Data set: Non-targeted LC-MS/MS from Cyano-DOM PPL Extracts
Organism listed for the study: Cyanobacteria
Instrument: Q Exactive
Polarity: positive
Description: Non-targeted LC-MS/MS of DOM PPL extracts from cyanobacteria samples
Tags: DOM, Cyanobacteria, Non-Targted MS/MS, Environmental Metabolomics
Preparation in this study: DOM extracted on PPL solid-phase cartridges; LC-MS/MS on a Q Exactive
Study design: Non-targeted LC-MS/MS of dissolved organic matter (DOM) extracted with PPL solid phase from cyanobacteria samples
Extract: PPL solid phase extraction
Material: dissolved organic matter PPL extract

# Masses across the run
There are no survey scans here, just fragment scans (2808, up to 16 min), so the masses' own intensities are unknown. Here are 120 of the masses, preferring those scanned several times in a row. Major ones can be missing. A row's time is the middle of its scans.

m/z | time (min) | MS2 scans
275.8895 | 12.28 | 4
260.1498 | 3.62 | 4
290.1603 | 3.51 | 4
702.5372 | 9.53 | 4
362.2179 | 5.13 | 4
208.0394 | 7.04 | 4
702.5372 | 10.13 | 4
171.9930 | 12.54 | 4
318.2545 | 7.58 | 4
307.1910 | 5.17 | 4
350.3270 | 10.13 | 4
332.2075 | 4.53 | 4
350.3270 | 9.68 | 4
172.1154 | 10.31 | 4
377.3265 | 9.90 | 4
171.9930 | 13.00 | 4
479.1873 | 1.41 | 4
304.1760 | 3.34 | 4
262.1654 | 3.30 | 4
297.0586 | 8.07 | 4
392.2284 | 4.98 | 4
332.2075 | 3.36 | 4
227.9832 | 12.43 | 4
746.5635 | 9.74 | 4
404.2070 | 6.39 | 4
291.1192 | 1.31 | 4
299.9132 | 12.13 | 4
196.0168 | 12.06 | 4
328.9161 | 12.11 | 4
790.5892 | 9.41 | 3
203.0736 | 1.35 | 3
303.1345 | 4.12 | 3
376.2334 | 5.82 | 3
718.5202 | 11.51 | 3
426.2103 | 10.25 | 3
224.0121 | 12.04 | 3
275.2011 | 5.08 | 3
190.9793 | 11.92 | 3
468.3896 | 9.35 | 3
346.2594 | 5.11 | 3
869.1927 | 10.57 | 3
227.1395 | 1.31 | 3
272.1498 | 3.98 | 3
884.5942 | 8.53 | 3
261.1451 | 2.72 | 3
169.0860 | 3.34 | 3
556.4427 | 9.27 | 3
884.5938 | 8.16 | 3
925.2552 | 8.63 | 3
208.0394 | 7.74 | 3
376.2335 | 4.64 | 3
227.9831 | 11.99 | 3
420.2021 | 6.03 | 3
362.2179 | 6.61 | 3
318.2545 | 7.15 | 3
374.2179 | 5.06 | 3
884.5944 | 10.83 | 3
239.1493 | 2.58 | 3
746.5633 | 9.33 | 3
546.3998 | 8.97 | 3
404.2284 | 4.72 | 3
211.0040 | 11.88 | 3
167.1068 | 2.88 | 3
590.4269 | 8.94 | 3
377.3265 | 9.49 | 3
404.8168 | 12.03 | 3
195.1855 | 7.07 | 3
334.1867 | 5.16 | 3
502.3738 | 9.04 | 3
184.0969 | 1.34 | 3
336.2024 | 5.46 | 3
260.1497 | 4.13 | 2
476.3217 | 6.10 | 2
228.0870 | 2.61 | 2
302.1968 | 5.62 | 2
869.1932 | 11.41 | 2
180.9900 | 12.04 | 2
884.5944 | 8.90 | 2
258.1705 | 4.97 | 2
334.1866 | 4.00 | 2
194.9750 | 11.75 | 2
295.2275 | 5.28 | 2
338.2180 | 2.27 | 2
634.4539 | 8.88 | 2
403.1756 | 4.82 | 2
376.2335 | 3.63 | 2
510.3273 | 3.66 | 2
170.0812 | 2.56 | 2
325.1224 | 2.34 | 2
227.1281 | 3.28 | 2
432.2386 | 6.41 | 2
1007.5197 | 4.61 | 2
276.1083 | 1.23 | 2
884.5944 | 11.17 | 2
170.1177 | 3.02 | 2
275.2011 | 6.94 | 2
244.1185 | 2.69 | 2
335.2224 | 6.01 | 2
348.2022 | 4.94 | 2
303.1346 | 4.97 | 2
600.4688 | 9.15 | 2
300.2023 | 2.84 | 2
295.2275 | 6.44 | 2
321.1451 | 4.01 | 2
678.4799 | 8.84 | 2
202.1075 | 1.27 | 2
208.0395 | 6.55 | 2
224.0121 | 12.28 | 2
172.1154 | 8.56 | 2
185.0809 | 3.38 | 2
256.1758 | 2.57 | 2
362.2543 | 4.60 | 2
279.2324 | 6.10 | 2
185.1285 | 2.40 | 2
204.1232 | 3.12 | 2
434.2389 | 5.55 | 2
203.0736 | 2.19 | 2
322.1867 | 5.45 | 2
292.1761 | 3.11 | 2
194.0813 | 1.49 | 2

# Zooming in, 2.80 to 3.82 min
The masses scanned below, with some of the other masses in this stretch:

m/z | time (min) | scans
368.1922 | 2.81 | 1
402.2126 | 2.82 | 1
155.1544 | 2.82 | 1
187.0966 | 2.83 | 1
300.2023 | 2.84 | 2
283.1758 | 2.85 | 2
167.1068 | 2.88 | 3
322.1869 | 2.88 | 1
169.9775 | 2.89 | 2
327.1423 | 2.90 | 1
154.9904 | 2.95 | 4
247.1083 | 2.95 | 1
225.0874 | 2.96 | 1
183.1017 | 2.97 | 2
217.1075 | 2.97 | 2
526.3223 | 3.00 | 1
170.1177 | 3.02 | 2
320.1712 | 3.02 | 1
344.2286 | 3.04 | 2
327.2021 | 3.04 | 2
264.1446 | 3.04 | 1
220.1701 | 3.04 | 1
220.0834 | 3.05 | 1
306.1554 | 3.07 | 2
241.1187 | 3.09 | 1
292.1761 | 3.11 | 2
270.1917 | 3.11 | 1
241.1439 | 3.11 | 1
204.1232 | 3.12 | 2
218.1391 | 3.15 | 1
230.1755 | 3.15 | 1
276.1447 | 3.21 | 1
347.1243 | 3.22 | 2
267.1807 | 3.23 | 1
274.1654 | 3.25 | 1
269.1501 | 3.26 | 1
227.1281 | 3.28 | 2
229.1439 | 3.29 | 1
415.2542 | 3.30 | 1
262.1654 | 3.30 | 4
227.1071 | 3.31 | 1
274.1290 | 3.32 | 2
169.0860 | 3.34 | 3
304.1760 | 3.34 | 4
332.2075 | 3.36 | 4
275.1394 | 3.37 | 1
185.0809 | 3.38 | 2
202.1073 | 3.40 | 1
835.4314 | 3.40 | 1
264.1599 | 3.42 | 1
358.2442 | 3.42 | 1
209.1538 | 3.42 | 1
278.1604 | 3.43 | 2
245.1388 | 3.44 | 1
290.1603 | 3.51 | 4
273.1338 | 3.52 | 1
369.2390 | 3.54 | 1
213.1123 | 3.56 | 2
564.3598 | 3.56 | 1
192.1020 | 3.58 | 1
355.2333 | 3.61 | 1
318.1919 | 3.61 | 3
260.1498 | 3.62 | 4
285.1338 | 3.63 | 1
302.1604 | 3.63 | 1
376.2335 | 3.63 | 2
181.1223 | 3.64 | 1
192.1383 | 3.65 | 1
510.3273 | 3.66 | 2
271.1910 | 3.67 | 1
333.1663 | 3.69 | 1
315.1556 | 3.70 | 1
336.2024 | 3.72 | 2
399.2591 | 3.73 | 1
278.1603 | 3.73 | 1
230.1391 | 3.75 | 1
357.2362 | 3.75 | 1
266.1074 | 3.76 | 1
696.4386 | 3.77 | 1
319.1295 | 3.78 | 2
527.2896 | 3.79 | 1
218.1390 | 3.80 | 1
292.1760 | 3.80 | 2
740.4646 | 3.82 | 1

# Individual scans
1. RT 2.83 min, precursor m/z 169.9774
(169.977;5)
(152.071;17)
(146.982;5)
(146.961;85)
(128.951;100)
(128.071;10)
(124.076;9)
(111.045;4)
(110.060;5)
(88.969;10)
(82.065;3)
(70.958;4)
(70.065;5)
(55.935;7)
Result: Reads as inorganic or metal-containing ion. Confidence 0.80.

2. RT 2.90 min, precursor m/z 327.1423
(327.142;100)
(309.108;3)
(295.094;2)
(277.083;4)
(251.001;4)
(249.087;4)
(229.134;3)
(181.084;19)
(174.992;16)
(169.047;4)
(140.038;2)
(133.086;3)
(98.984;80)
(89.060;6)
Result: Best ion formula, uncertain: C14H24NaO7+. Confidence 0.65.
Peak formulas, by exact mass: 89.060 C4H9O2+; 169.047 C6H10NaO4+ (loss of C8H14O3); 181.084 C8H14NaO3+ (loss of C6H10O4); 327.142 C14H24NaO7+ precursor

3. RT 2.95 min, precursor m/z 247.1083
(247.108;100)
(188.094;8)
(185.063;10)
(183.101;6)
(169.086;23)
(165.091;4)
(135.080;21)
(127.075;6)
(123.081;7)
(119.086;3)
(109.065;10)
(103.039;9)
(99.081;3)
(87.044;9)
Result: Best ion formula, uncertain: C13H15N2O3+. Confidence 0.79.
Peak formulas, by exact mass: 87.044 C4H7O2+ (loss of C9H8N2O); 99.081 C6H11O+ (loss of C7H4N2O2); 103.039 C4H7O3+ (loss of C9H8N2); 109.065 C7H9O+ (loss of C6H6N2O2); 119.086 C9H11+ (loss of C4H4N2O3); 123.081 C8H11O+ (loss of C5H4N2O2); 127.075 C7H11O2+ (loss of C6H4N2O); 135.080 C9H11O+ (loss of C4H4N2O2); 165.091 C10H13O2+ (loss of C3H2N2O); 169.086 C9H13O3+ (loss of C4H2N2); 188.094 C11H12N2O+•; 247.108 C13H15N2O3+ precursor

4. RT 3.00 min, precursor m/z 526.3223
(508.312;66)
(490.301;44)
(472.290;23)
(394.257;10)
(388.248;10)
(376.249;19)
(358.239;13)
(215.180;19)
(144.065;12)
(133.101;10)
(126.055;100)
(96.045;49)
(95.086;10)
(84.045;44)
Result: Best ion formula, uncertain: C24H48NO11+. Confidence 0.65.
Peak formulas, by exact mass: 84.045 C4H6NO+; 95.086 C7H11+; 96.045 C5H6NO+; 126.055 C6H8NO2+; 133.101 C10H13+; 144.065 C6H10NO3+; 215.180 C16H23+; 376.249 C22H34NO4+; 472.290 C24H42NO8+ (loss of 3 H2O); 490.301 C24H44NO9+ (loss of 2 H2O); 508.312 C24H46NO10+ (loss of H2O)

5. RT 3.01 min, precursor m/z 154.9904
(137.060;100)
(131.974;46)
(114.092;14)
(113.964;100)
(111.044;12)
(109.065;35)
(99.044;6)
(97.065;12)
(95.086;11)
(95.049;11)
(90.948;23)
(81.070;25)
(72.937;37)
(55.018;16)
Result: Reads as iron adduct ion (FeC4H7N2O+). Confidence 0.91.

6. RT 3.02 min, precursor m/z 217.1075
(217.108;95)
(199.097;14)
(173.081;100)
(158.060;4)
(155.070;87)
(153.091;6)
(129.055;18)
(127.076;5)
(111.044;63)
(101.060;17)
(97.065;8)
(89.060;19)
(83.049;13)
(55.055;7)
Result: Tentatively Lactone G (AA-DEG), O=C1CCCCC(=O)OCCOCCO1 or a related isomer (C10H16O5, [M+H]+). Confidence 0.61.
Ranked candidates for C10H16O5 [M+H]+: Lactone G (AA-DEG), O=C1CCCCC(=O)OCCOCCO1, p=30%; not listed, p=70%
Peak formulas, by exact mass: 55.055 C4H7+ (loss of C6H10O5); 83.049 C5H7O+ (loss of C5H10O4); 89.060 C4H9O2+ (loss of C6H8O3); 97.065 C6H9O+ (loss of C4H8O4); 101.060 C5H9O2+ (loss of C5H8O3); 111.044 C6H7O2+ (loss of C4H10O3); 127.076 C7H11O2+ (loss of C3H6O3); 129.055 C6H9O3+ (loss of C4H8O2); 153.091 C9H13O2+ (loss of CH2O2 + H2O); 155.070 C8H11O3+ (loss of C2H6O2); 173.081 C8H13O4+ (loss of C2H4O); 199.097 C10H15O4+ (loss of H2O); 217.108 C10H17O5+ precursor

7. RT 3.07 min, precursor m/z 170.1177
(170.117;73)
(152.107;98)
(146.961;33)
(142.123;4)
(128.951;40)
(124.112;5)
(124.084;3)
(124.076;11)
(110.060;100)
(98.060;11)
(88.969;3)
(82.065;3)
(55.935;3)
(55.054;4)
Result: Ion C9H16NO2+, likely [M+H]+ of C9H15NO2; structure open. Confidence 0.77.
Peak formulas, by exact mass: 98.060 C5H8NO+ (loss of C4H8O); 110.060 C6H8NO+ (loss of C3H8O); 124.076 C7H10NO+ (loss of C2H6O); 124.112 C8H14N+ (loss of CH2O2); 152.107 C9H14NO+ (loss of H2O); 170.117 C9H16NO2+ precursor

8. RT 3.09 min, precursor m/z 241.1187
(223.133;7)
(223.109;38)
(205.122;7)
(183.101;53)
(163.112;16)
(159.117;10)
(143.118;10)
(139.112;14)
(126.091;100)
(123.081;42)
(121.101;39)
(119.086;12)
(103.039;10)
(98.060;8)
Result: Tentatively O=C(O)C=CC(=O)NCCCN1CCCC1=O or a related isomer (C11H16N2O4, [M+H]+). Confidence 0.51.
Ranked candidates for C11H16N2O4 [M+H]+: O=C(O)C=CC(=O)NCCCN1CCCC1=O, p=39%; not listed, p=61%
Peak formulas, by exact mass: 98.060 C5H8NO+ (loss of C6H9NO3); 103.039 C4H7O3+ (loss of C7H10N2O); 119.086 C9H11+ (loss of C2H6N2O4); 121.101 C9H13+ (loss of C2H4N2O4); 123.081 C8H11O+ (loss of C3H6N2O3); 126.091 C7H12NO+ (loss of C4H5NO3); 139.112 C9H15O+ (loss of C2H2N2O3); 143.118 C7H15N2O+ (loss of C4H2O3); 183.101 C10H15O3+ (loss of CH2N2O); 223.109 C11H15N2O3+ (loss of H2O)

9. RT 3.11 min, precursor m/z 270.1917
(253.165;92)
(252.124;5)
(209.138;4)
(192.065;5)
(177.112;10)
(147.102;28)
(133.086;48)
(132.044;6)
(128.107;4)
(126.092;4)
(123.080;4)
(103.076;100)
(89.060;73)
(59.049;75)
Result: Tentatively 2,5,8,11,14-Pentaoxahexadecan-16-ol, COCCOCCOCCOCCOCCO (C11H24O6, [M+NH4]+). Confidence 0.62.
Ranked candidates for C11H24O6 [M+NH4]+: 2,5,8,11,14-Pentaoxahexadecan-16-ol, COCCOCCOCCOCCOCCO, p=62%; not listed, p=38%
Peak formulas, by exact mass: 59.049 C3H7O+; 89.060 C4H9O2+; 103.076 C5H11O2+; 133.086 C6H13O3+; 147.102 C7H15O3+; 177.112 C8H17O4+; 209.138 C9H21O5+ (loss of C2H7NO); 253.165 C11H25O6+ (loss of NH3)

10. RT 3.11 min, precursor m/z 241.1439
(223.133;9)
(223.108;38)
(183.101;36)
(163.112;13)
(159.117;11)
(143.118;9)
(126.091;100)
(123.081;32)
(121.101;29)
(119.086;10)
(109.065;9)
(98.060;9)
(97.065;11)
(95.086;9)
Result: Ion C13H21O4+, likely [M+H]+ of C13H20O4; structure open. Confidence 0.87.
Peak formulas, by exact mass: 95.086 C7H11+ (loss of C6H10O4); 97.065 C6H9O+ (loss of C7H12O3); 109.065 C7H9O+ (loss of C6H12O3); 119.086 C9H11+ (loss of C4H10O4); 121.101 C9H13+ (loss of C4H8O4); 123.081 C8H11O+ (loss of C5H10O3); 159.117 C12H15+; 163.112 C11H15O+ (loss of C2H6O3); 183.101 C10H15O3+ (loss of C3H6O); 223.133 C13H19O3+ (loss of H2O)

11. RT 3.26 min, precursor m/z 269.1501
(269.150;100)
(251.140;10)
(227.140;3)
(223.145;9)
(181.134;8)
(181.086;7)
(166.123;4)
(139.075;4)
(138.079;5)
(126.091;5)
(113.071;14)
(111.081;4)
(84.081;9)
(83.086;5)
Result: Ion C13H21N2O4+, likely [M+H]+ of C13H20N2O4; structure open. Confidence 0.84.
Peak formulas, by exact mass: 83.086 C6H11+ (loss of C7H10N2O4); 84.081 C5H10N+ (loss of C8H11NO4); 111.081 C7H11O+ (loss of C6H10N2O3); 113.071 C5H9N2O+ (loss of C8H12O3); 126.091 C7H12NO+ (loss of C6H9NO3); 138.079 C7H10N2O+•; 139.075 C8H11O2+ (loss of C5H10N2O2); 166.123 C10H16NO+ (loss of C3H5NO3); 181.086 C10H13O3+ (loss of C3H8N2O); 181.134 C10H17N2O+ (loss of C3H4O3); 223.145 C12H19N2O2+ (loss of CH2O2); 227.140 C11H19N2O3+ (loss of C2H2O); 269.150 C13H21N2O4+ precursor

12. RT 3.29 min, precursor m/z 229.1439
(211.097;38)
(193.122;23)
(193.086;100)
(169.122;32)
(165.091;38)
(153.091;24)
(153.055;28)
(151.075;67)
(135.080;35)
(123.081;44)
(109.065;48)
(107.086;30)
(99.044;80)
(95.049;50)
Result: Ion C12H21O4+, likely [M+H]+ of C12H20O4; structure open. Confidence 0.94.
Peak formulas, by exact mass: 95.049 C6H7O+ (loss of C6H14O3); 99.044 C5H7O2+ (loss of C7H14O2); 107.086 C8H11+ (loss of C4H10O4); 109.065 C7H9O+ (loss of C5H12O3); 123.081 C8H11O+ (loss of C4H10O3); 135.080 C9H11O+; 151.075 C9H11O2+; 153.091 C9H13O2+ (loss of C3H8O2); 165.091 C10H13O2+; 169.122 C10H17O2+ (loss of C2H4O2); 193.122 C12H17O2+ (loss of 2 H2O)

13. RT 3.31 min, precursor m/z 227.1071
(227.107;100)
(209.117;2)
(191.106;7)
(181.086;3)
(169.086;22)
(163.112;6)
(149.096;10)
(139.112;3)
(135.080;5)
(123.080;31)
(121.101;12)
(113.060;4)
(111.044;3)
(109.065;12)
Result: Best ion formula, uncertain: C15H15O2+.

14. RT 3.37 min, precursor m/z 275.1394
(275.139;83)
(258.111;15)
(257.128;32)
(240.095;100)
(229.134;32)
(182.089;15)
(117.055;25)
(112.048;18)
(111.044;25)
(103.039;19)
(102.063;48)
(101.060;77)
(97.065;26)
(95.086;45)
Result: Ion C15H19N2O3+, likely [M+H]+ of C15H18N2O3; structure open. Confidence 0.76.
Peak formulas, by exact mass: 95.086 C7H11+ (loss of C8H8N2O3); 97.065 C6H9O+ (loss of C9H10N2O2); 101.060 C5H9O2+ (loss of C10H10N2O); 103.039 C4H7O3+ (loss of C11H12N2); 111.044 C6H7O2+ (loss of C9H12N2O); 117.055 C5H9O3+ (loss of C10H10N2); 229.134 C14H17N2O+ (loss of CH2O2); 257.128 C15H17N2O2+ (loss of H2O); 275.139 C15H19N2O3+ precursor

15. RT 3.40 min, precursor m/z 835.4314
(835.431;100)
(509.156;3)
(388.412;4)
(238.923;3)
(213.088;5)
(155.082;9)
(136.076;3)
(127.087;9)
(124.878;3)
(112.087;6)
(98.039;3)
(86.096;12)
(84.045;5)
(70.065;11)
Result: Fragments with one fitting formula: 155.082 C7H11N2O2+, 136.076 C8H10NO+, 127.087 C6H11N2O+, 112.087 C5H10N3+, 86.096 C5H12N+, 84.045 C4H6NO+, 70.065 C4H8N+.

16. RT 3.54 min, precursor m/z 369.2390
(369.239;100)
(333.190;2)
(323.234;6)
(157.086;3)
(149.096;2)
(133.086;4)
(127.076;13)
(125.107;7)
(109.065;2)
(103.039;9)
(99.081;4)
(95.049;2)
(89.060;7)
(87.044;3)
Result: Ion C19H33N2O5+, likely [M+H]+ of C19H32N2O5; structure open. Confidence 0.85.
Ranked candidates for C19H32N2O5 [M+H]+: Perindopril, CCCC(NC(C)C(=O)N1C(C(=O)O)CC2CCCCC21)C(=O)OCC, p=44%; not listed, p=56%
Peak formulas, by exact mass: 87.044 C4H7O2+; 95.049 C6H7O+; 99.081 C6H11O+; 103.039 C4H7O3+; 109.065 C7H9O+; 125.107 C7H13N2+; 127.076 C7H11O2+; 149.096 C10H13O+; 157.086 C8H13O3+; 323.234 C18H31N2O3+ (loss of CH2O2); 369.239 C19H33N2O5+ precursor

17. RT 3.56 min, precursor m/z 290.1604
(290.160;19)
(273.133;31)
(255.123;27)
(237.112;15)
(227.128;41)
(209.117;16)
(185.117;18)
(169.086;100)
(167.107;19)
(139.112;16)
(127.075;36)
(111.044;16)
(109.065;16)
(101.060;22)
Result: Ion C13H24NO6+, likely [M+NH4]+ of C13H20O6; structure open. Confidence 0.90.
Ranked candidates for C13H20O6 [M+NH4]+: 6,8-dioxotridecanedioic acid, O=C(O)CCCCC(=O)CC(=O)CCCCC(=O)O, p=5%; CCC1CC(=O)OC(C)CC(=O)OC(C)CC(=O)O1, p=3%; CC(C)(CC(=O)CC(=O)CC(C)(C)C(=O)O)C(=O)O (in silico), p=3%; not listed, p=89%
Peak formulas, by exact mass: 101.060 C5H9O2+ (loss of C8H15NO4); 109.065 C7H9O+ (loss of C6H15NO5); 111.044 C6H7O2+ (loss of C7H17NO4); 127.075 C7H11O2+ (loss of C6H13NO4); 139.112 C9H15O+ (loss of C4H9NO5); 167.107 C10H15O2+ (loss of C3H9NO4); 169.086 C9H13O3+ (loss of C4H11NO3); 185.117 C10H17O3+ (loss of C3H7NO3); 209.117 C12H17O3+; 227.128 C12H19O4+ (loss of CH5NO2); 237.112 C13H17O4+ (loss of 2 H2O + NH3); 255.123 C13H19O5+ (loss of H2O + NH3); 273.133 C13H21O6+ (loss of NH3); 290.160 C13H24NO6+ precursor

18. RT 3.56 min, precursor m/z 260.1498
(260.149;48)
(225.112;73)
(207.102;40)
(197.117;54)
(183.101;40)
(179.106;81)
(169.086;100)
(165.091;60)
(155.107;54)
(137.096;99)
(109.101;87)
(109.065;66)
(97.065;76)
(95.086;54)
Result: Ion formula C12H22NO5+; adduct and structure open. Confidence 1.00.
Peak formulas, by exact mass: 95.086 C7H11+ (loss of C5H11NO5); 97.065 C6H9O+ (loss of C6H13NO4); 109.065 C7H9O+ (loss of C5H13NO4); 109.101 C8H13+ (loss of C4H9NO5); 137.096 C9H13O+ (loss of C3H9NO4); 155.107 C9H15O2+ (loss of C3H7NO3); 165.091 C10H13O2+; 169.086 C9H13O3+ (loss of C3H9NO2); 179.106 C11H15O2+; 183.101 C10H15O3+ (loss of C2H7NO2); 197.117 C11H17O3+ (loss of CH5NO2); 207.102 C12H15O3+ (loss of 2 H2O + NH3); 225.112 C12H17O4+ (loss of H2O + NH3); 260.149 C12H22NO5+ precursor

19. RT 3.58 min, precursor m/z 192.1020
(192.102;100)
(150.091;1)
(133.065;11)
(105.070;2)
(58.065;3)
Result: Ion formula C11H14NO2+; adduct and structure open. Confidence 1.00.
Peak formulas, by exact mass: 58.065 C3H8N+ (loss of C8H6O2); 105.070 C8H9+ (loss of C3H5NO2); 133.065 C9H9O+ (loss of C2H5NO); 150.091 C9H12NO+ (loss of C2H2O); 192.102 C11H14NO2+ precursor

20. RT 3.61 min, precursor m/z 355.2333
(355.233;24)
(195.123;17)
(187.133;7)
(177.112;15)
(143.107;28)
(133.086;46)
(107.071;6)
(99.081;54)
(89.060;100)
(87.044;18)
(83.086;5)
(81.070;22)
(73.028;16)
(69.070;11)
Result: Ion C16H35O8+, likely [M+H]+ of C16H34O8; structure open. Confidence 0.97.
Ranked candidates for C16H34O8 [M+H]+: CCC(CO)(COCCOCCO)COCCOCCOCCO (in silico), p=15%; not listed, p=85%
Peak formulas, by exact mass: 69.070 C5H9+; 73.028 C3H5O2+; 81.070 C6H9+; 83.086 C6H11+; 87.044 C4H7O2+; 89.060 C4H9O2+; 99.081 C6H11O+; 107.071 C4H11O3+; 133.086 C6H13O3+; 143.107 C8H15O2+; 177.112 C8H17O4+ (loss of C8H18O4); 187.133 C10H19O3+; 195.123 C8H19O5+ (loss of C8H16O3); 355.233 C16H35O8+ precursor

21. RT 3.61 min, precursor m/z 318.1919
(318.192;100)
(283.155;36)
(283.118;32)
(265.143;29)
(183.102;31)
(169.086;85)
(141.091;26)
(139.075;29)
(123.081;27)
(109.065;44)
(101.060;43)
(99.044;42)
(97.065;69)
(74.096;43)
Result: Ion formula C15H28NO6+; adduct and structure open. Confidence 0.94.
Peak formulas, by exact mass: 97.065 C6H9O+; 99.044 C5H7O2+; 101.060 C5H9O2+; 109.065 C7H9O+; 123.081 C8H11O+ (loss of C7H17NO5); 139.075 C8H11O2+ (loss of C7H17NO4); 141.091 C8H13O2+ (loss of C7H15NO4); 169.086 C9H13O3+ (loss of C6H15NO3); 183.102 C10H15O3+ (loss of C5H13NO3); 265.143 C15H21O4+ (loss of 2 H2O + NH3); 283.155 C15H23O5+ (loss of H2O + NH3); 318.192 C15H28NO6+ precursor

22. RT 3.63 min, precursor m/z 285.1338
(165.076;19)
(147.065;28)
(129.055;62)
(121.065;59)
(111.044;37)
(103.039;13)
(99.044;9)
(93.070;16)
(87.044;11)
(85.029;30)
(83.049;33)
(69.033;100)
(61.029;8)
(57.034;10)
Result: Ion formula C14H21O6+; adduct and structure open. Confidence 1.00.
Peak formulas, by exact mass: 57.034 C3H5O+; 61.029 C2H5O2+; 69.033 C4H5O+; 83.049 C5H7O+; 85.029 C4H5O2+; 87.044 C4H7O2+ (loss of C10H14O4); 93.070 C7H9+ (loss of C7H12O6); 99.044 C5H7O2+ (loss of C9H14O4); 103.039 C4H7O3+ (loss of C10H14O3); 111.044 C6H7O2+ (loss of C8H14O4); 121.065 C8H9O+ (loss of C6H12O5); 129.055 C6H9O3+ (loss of C8H12O3); 147.065 C6H11O4+ (loss of C8H10O2); 165.076 C6H13O5+ (loss of C8H8O)

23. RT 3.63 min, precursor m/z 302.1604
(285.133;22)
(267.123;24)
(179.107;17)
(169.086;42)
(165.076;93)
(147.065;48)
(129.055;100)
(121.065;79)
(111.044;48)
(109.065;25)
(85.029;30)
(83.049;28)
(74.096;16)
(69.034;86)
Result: Ion formula C14H24NO6+; adduct and structure open. Confidence 0.99.
Peak formulas, by exact mass: 69.034 C4H5O+; 83.049 C5H7O+; 85.029 C4H5O2+; 109.065 C7H9O+ (loss of C7H15NO5); 111.044 C6H7O2+ (loss of C8H17NO4); 121.065 C8H9O+ (loss of C6H15NO5); 129.055 C6H9O3+ (loss of C8H15NO3); 147.065 C6H11O4+ (loss of C8H13NO2); 165.076 C6H13O5+ (loss of C8H11NO); 169.086 C9H13O3+ (loss of C5H11NO3); 179.107 C11H15O2+ (loss of C3H9NO4); 267.123 C14H19O5+ (loss of H2O + NH3); 285.133 C14H21O6+ (loss of NH3)

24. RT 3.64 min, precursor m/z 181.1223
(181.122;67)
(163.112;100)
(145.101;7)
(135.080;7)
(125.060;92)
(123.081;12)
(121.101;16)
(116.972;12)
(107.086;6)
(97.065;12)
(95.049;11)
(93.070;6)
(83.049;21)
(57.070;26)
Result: Ion formula C11H17O2+; adduct and structure open. Confidence 1.00.
Peak formulas, by exact mass: 57.070 C4H9+ (loss of C7H8O2); 83.049 C5H7O+ (loss of C6H10O); 93.070 C7H9+ (loss of C4H8O2); 95.049 C6H7O+ (loss of C5H10O); 97.065 C6H9O+ (loss of C5H8O); 107.086 C8H11+ (loss of C3H6O2); 121.101 C9H13+ (loss of C2H4O2); 123.081 C8H11O+ (loss of C3H6O); 125.060 C7H9O2+ (loss of C4H8); 135.080 C9H11O+ (loss of C2H6O); 145.101 C11H13+ (loss of 2 H2O); 163.112 C11H15O+ (loss of H2O); 181.122 C11H17O2+ precursor

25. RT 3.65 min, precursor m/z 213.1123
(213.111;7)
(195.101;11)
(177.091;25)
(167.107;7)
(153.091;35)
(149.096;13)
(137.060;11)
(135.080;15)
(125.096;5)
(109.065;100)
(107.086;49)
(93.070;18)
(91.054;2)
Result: Ion formula C11H17O4+; adduct and structure open. Confidence 1.00.
Peak formulas, by exact mass: 93.070 C7H9+ (loss of C4H8O4); 107.086 C8H11+ (loss of C3H6O4); 109.065 C7H9O+ (loss of C4H8O3); 125.096 C8H13O+ (loss of C3H4O3); 135.080 C9H11O+ (loss of C2H6O3); 137.060 C8H9O2+ (loss of C3H8O2); 149.096 C10H13O+ (loss of CH2O2 + H2O); 153.091 C9H13O2+ (loss of C2H4O2); 167.107 C10H15O2+ (loss of CH2O2); 177.091 C11H13O2+ (loss of 2 H2O); 195.101 C11H15O3+ (loss of H2O); 213.111 C11H17O4+ precursor

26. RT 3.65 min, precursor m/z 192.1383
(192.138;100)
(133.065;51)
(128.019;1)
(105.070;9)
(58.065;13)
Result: Ion formula C12H18NO+; adduct and structure open. Confidence 0.91.
Peak formulas, by exact mass: 58.065 C3H8N+ (loss of C9H10O); 105.070 C8H9+ (loss of C4H9NO); 133.065 C9H9O+ (loss of C3H9N); 192.138 C12H18NO+ precursor

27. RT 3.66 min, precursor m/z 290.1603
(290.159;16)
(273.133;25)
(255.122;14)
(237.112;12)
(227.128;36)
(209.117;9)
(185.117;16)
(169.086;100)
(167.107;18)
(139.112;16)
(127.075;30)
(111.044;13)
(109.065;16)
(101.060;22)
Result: Ion C13H24NO6+, likely [M+NH4]+ of C13H20O6; structure open. Confidence 0.91.
Ranked candidates for C13H20O6 [M+NH4]+: 6,8-dioxotridecanedioic acid, O=C(O)CCCCC(=O)CC(=O)CCCCC(=O)O, p=5%; CCC1CC(=O)OC(C)CC(=O)OC(C)CC(=O)O1, p=3%; CC(C)(CC(=O)CC(=O)CC(C)(C)C(=O)O)C(=O)O (in silico), p=3%; not listed, p=89%
Peak formulas, by exact mass: 101.060 C5H9O2+ (loss of C8H15NO4); 109.065 C7H9O+ (loss of C6H15NO5); 111.044 C6H7O2+ (loss of C7H17NO4); 127.075 C7H11O2+ (loss of C6H13NO4); 139.112 C9H15O+ (loss of C4H9NO5); 167.107 C10H15O2+ (loss of C3H9NO4); 169.086 C9H13O3+ (loss of C4H11NO3); 185.117 C10H17O3+ (loss of C3H7NO3); 209.117 C12H17O3+; 227.128 C12H19O4+ (loss of CH5NO2); 237.112 C13H17O4+ (loss of 2 H2O + NH3); 255.122 C13H19O5+ (loss of H2O + NH3); 273.133 C13H21O6+ (loss of NH3); 290.159 C13H24NO6+ precursor

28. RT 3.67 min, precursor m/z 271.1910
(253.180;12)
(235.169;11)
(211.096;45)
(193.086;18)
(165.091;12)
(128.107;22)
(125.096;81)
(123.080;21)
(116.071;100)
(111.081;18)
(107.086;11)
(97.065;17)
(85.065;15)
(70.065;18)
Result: Mass differences fit H2O to 253.180, 2 H2O to 235.169. Fragments with one fitting formula: 125.096 C8H13O+, 123.080 C8H11O+, 111.081 C7H11O+, 107.086 C8H11+, 97.065 C6H9O+, 85.065 C5H9O+, 70.065 C4H8N+.

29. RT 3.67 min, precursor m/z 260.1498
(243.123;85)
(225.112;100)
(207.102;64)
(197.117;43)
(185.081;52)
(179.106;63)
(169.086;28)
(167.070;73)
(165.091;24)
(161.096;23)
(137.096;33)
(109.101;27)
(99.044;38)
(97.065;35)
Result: Ion C12H22NO5+, likely [M+NH4]+ of C12H18O5; structure open. Confidence 0.96.
Peak formulas, by exact mass: 97.065 C6H9O+ (loss of C6H13NO4); 99.044 C5H7O2+ (loss of C7H15NO3); 109.101 C8H13+ (loss of C4H9NO5); 137.096 C9H13O+ (loss of C3H9NO4); 161.096 C11H13O+; 165.091 C10H13O2+; 167.070 C9H11O3+; 169.086 C9H13O3+ (loss of C3H9NO2); 179.106 C11H15O2+; 185.081 C9H13O4+ (loss of C3H9NO); 197.117 C11H17O3+ (loss of CH5NO2); 207.102 C12H15O3+ (loss of 2 H2O + NH3); 225.112 C12H17O4+ (loss of H2O + NH3); 243.123 C12H19O5+ (loss of NH3)

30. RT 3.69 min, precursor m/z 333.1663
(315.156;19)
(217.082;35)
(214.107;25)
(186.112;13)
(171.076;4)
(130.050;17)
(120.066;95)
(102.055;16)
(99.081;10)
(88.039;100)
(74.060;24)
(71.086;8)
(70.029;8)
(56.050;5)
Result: Ion C14H25N2O7+, likely [M+H]+ of C14H24N2O7; structure open. Confidence 1.00.
Ranked candidates for C14H24N2O7 [M+H]+: CCCCCC(=O)NC(CC(=O)O)C(=O)NC(C(=O)O)C(C)O (in silico), p=19%; not listed, p=81%
Peak formulas, by exact mass: 56.050 C3H6N+; 70.029 C3H4NO+; 71.086 C5H11+; 74.060 C3H8NO+; 88.039 C3H6NO2+; 99.081 C6H11O+; 102.055 C4H8NO2+; 120.066 C4H10NO3+; 130.050 C5H8NO3+; 171.076 C7H11N2O3+ (loss of C7H14O4); 186.112 C9H16NO3+ (loss of C5H9NO4); 214.107 C10H16NO4+ (loss of C4H9NO3); 217.082 C8H13N2O5+ (loss of C6H12O2); 315.156 C14H23N2O6+ (loss of H2O)

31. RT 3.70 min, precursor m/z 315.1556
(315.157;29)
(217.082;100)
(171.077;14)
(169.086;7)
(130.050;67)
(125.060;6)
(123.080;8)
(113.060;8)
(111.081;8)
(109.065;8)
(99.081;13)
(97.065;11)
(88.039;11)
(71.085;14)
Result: Comes out with scan 30, and together they fit one molecule, C14H24N2O7, as [M+H]+ there and [M+H-H2O]+ here. That would make the ion C14H23N2O6+.
Peak formulas, by exact mass: 71.085 C5H11+; 88.039 C3H6NO2+; 97.065 C6H9O+; 99.081 C6H11O+; 109.065 C7H9O+; 111.081 C7H11O+; 113.060 C6H9O2+; 123.080 C8H11O+ (loss of C6H12N2O5); 125.060 C7H9O2+ (loss of C7H14N2O4); 130.050 C5H8NO3+ (loss of C9H15NO3); 169.086 C9H13O3+ (loss of C5H10N2O3); 171.077 C7H11N2O3+ (loss of C7H12O3); 217.082 C8H13N2O5+ (loss of C6H10O); 315.157 C14H23N2O6+ precursor

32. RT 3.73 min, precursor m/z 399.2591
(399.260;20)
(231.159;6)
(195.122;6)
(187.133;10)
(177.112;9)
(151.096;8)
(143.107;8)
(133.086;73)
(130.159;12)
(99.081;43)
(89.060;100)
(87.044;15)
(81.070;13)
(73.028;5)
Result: Ion C18H39O9+, likely [M+H]+ of C18H38O9; structure open. Confidence 0.99.
Ranked candidates for C18H38O9 [M+H]+: CCC(CO)(COCCOCCOCCO)COCCOCCOCCO (in silico), p=8%; CCC(COCCOCCO)(COCCOCCO)COCCOCCO, p=5%; not listed, p=87%
Peak formulas, by exact mass: 73.028 C3H5O2+; 81.070 C6H9+; 87.044 C4H7O2+; 89.060 C4H9O2+; 99.081 C6H11O+; 133.086 C6H13O3+; 143.107 C8H15O2+; 151.096 C6H15O4+; 177.112 C8H17O4+; 187.133 C10H19O3+; 195.122 C8H19O5+; 399.260 C18H39O9+ precursor

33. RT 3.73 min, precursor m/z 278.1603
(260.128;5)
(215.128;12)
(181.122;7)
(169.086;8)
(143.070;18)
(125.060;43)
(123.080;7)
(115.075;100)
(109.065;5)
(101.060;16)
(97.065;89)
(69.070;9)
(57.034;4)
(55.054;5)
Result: Ion C12H24NO6+, likely [M+NH4]+ of C12H20O6; structure open. Confidence 0.92.
Peak formulas, by exact mass: 55.054 C4H7+; 57.034 C3H5O+; 69.070 C5H9+; 97.065 C6H9O+ (loss of C6H15NO5); 101.060 C5H9O2+ (loss of C7H15NO4); 109.065 C7H9O+; 115.075 C6H11O2+ (loss of C6H13NO4); 123.080 C8H11O+; 125.060 C7H9O2+; 143.070 C7H11O3+ (loss of C5H13NO3); 169.086 C9H13O3+; 181.122 C11H17O2+; 215.128 C11H19O4+ (loss of CH5NO2)

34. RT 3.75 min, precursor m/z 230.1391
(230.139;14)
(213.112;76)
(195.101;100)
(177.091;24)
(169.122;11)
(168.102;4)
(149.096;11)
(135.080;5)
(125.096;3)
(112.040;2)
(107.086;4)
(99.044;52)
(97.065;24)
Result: Ion formula C11H20NO4+; adduct and structure open. Confidence 1.00.
Peak formulas, by exact mass: 97.065 C6H9O+ (loss of C5H11NO3); 99.044 C5H7O2+ (loss of C6H13NO2); 135.080 C9H11O+; 149.096 C10H13O+; 168.102 C9H14NO2+ (loss of C2H6O2); 169.122 C10H17O2+ (loss of CH3NO2); 177.091 C11H13O2+ (loss of 2 H2O + NH3); 195.101 C11H15O3+ (loss of H2O + NH3); 213.112 C11H17O4+ (loss of NH3); 230.139 C11H20NO4+ precursor

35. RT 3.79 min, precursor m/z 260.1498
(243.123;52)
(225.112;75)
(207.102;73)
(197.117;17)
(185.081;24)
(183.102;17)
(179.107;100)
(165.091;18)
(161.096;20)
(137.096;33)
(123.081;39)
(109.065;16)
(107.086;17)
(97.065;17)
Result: Ion formula C12H22NO5+; adduct and structure open. Confidence 1.00.
Peak formulas, by exact mass: 97.065 C6H9O+ (loss of C6H13NO4); 107.086 C8H11+ (loss of C4H11NO5); 109.065 C7H9O+ (loss of C5H13NO4); 123.081 C8H11O+ (loss of C4H11NO4); 137.096 C9H13O+ (loss of C3H9NO4); 161.096 C11H13O+; 165.091 C10H13O2+; 179.107 C11H15O2+; 183.102 C10H15O3+ (loss of C2H7NO2); 185.081 C9H13O4+ (loss of C3H9NO); 197.117 C11H17O3+ (loss of CH5NO2); 207.102 C12H15O3+ (loss of 2 H2O + NH3); 225.112 C12H17O4+ (loss of H2O + NH3); 243.123 C12H19O5+ (loss of NH3)

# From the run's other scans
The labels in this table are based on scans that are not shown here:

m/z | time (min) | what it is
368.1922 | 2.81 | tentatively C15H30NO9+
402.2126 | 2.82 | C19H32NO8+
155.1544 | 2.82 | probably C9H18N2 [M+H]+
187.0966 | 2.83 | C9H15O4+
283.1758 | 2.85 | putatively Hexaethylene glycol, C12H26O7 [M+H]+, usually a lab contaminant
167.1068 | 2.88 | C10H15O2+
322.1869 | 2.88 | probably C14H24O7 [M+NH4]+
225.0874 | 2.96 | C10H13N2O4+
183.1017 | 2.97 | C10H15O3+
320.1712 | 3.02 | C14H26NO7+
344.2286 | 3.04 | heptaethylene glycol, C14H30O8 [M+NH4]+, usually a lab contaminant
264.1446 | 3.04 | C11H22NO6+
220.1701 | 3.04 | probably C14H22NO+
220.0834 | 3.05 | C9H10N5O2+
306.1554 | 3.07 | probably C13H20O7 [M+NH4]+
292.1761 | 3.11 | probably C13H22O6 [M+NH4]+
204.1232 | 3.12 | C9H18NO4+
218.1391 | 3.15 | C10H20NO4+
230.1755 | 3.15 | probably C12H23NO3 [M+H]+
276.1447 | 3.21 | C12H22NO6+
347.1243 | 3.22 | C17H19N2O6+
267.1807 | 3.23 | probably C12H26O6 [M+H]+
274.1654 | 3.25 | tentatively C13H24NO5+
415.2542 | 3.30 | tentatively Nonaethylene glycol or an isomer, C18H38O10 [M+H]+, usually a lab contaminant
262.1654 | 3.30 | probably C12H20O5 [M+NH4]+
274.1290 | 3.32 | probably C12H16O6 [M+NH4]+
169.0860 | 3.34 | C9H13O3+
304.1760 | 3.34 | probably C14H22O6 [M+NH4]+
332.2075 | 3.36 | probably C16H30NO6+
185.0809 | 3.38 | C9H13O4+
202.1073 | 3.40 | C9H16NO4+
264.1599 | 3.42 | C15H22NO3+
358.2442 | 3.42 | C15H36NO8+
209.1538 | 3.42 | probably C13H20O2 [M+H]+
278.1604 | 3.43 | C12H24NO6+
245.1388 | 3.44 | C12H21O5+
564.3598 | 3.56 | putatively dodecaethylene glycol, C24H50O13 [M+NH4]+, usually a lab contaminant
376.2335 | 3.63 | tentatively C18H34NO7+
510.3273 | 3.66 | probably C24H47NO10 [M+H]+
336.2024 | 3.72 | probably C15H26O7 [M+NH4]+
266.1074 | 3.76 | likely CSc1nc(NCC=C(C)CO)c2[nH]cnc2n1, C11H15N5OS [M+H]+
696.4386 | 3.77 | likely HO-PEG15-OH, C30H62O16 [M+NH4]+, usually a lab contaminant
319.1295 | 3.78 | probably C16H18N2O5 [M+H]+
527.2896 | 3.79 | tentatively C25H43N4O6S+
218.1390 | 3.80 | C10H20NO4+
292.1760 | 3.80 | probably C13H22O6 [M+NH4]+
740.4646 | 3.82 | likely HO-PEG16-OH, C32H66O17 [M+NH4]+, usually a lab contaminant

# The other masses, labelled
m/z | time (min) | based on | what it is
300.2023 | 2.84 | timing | probably [M+NH4]+ of the molecule that gives 283.1758 (putatively Hexaethylene glycol), usually a lab contaminant
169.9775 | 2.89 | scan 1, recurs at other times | probably an inorganic or metal-containing ion (perhaps background, or a peak's tail)
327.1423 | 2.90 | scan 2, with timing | probably [M+Na]+ of the molecule that gives 322.1869 (C14H24O7)
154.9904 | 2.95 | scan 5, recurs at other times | probably an iron adduct ion (perhaps background, or a peak's tail)
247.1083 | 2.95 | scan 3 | tentatively C13H15N2O3+
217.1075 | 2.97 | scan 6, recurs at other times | tentatively Lactone G (AA-DEG) or an isomer, C10H16O5 [M+H]+, usually a lab contaminant (perhaps background, or a peak's tail)
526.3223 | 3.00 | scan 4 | tentatively C24H48NO11+
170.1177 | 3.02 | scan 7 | probably C9H15NO2 [M+H]+
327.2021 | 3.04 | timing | probably [M+H]+ of the molecule that gives 344.2286 (heptaethylene glycol), usually a lab contaminant
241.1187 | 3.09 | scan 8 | tentatively O=C(O)C=CC(=O)NCCCN1CCCC1=O or an isomer, C11H16N2O4 [M+H]+
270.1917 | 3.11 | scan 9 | tentatively 2,5,8,11,14-Pentaoxahexadecan-16-ol, C11H24O6 [M+NH4]+, usually a lab contaminant
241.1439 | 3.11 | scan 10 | probably C13H20O4 [M+H]+
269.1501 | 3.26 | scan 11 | probably C13H20N2O4 [M+H]+
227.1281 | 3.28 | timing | probably [M+H-H2O]+ of the molecule that gives 262.1654 (C12H20O5)
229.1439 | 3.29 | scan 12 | probably C12H20O4 [M+H]+
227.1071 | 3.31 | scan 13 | tentatively C15H15O2+
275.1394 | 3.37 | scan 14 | probably C15H18N2O3 [M+H]+
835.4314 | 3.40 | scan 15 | unknown
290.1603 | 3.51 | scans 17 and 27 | probably C13H20O6 [M+NH4]+
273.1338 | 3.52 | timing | probably [M+H]+ of the molecule that gives 290.1603 (C13H20O6)
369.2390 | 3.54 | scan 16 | probably C19H32N2O5 [M+H]+
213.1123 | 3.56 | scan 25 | C11H17O4+
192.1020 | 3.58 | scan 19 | C11H14NO2+
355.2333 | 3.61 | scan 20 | probably C16H34O8 [M+H]+
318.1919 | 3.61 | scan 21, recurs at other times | C15H28NO6+ (perhaps background, or a peak's tail)
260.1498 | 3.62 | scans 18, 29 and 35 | probably C12H18O5 [M+NH4]+
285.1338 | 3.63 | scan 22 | C14H21O6+
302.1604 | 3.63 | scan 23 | C14H24NO6+
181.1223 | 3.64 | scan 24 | C11H17O2+
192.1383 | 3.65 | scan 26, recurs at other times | C12H18NO+ (perhaps background, or a peak's tail)
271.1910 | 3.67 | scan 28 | unknown
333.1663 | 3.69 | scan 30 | probably C14H24N2O7 [M+H]+
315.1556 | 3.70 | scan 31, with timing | probably [M+H-H2O]+ of the molecule that gives 333.1663 (C14H24N2O7)
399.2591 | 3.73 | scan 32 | probably C18H38O9 [M+H]+
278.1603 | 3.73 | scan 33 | probably C12H20O6 [M+NH4]+
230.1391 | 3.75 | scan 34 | C11H20NO4+
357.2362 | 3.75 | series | probably a PEG-type polymer or detergent, one of a series 44.026 Da apart in neutral mass

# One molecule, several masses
- At 2.85 min, 2 masses probably come from one molecule, putatively Hexaethylene glycol (C12H26O7), usually a lab contaminant: 283.1758 [M+H]+ and 300.2023 [M+NH4]+.
- At 2.88 min, 2 masses probably come from one molecule, C14H24O7: 322.1869 [M+NH4]+ and 327.1423 [M+Na]+.
- At 3.04 min, 2 masses probably come from one molecule, heptaethylene glycol (C14H30O8), usually a lab contaminant: 344.2286 [M+NH4]+ and 327.2021 [M+H]+.
- At 3.30 min, 2 masses probably come from one molecule, C12H20O5: 262.1654 [M+NH4]+ and 227.1281 [M+H-H2O]+.
- At 3.51 min, 2 masses probably come from one molecule, C13H20O6: 290.1603 [M+NH4]+ and 273.1338 [M+H]+.
- At 3.69 min, 2 masses probably come from one molecule, C14H24N2O7: 333.1663 [M+H]+ and 315.1556 [M+H-H2O]+.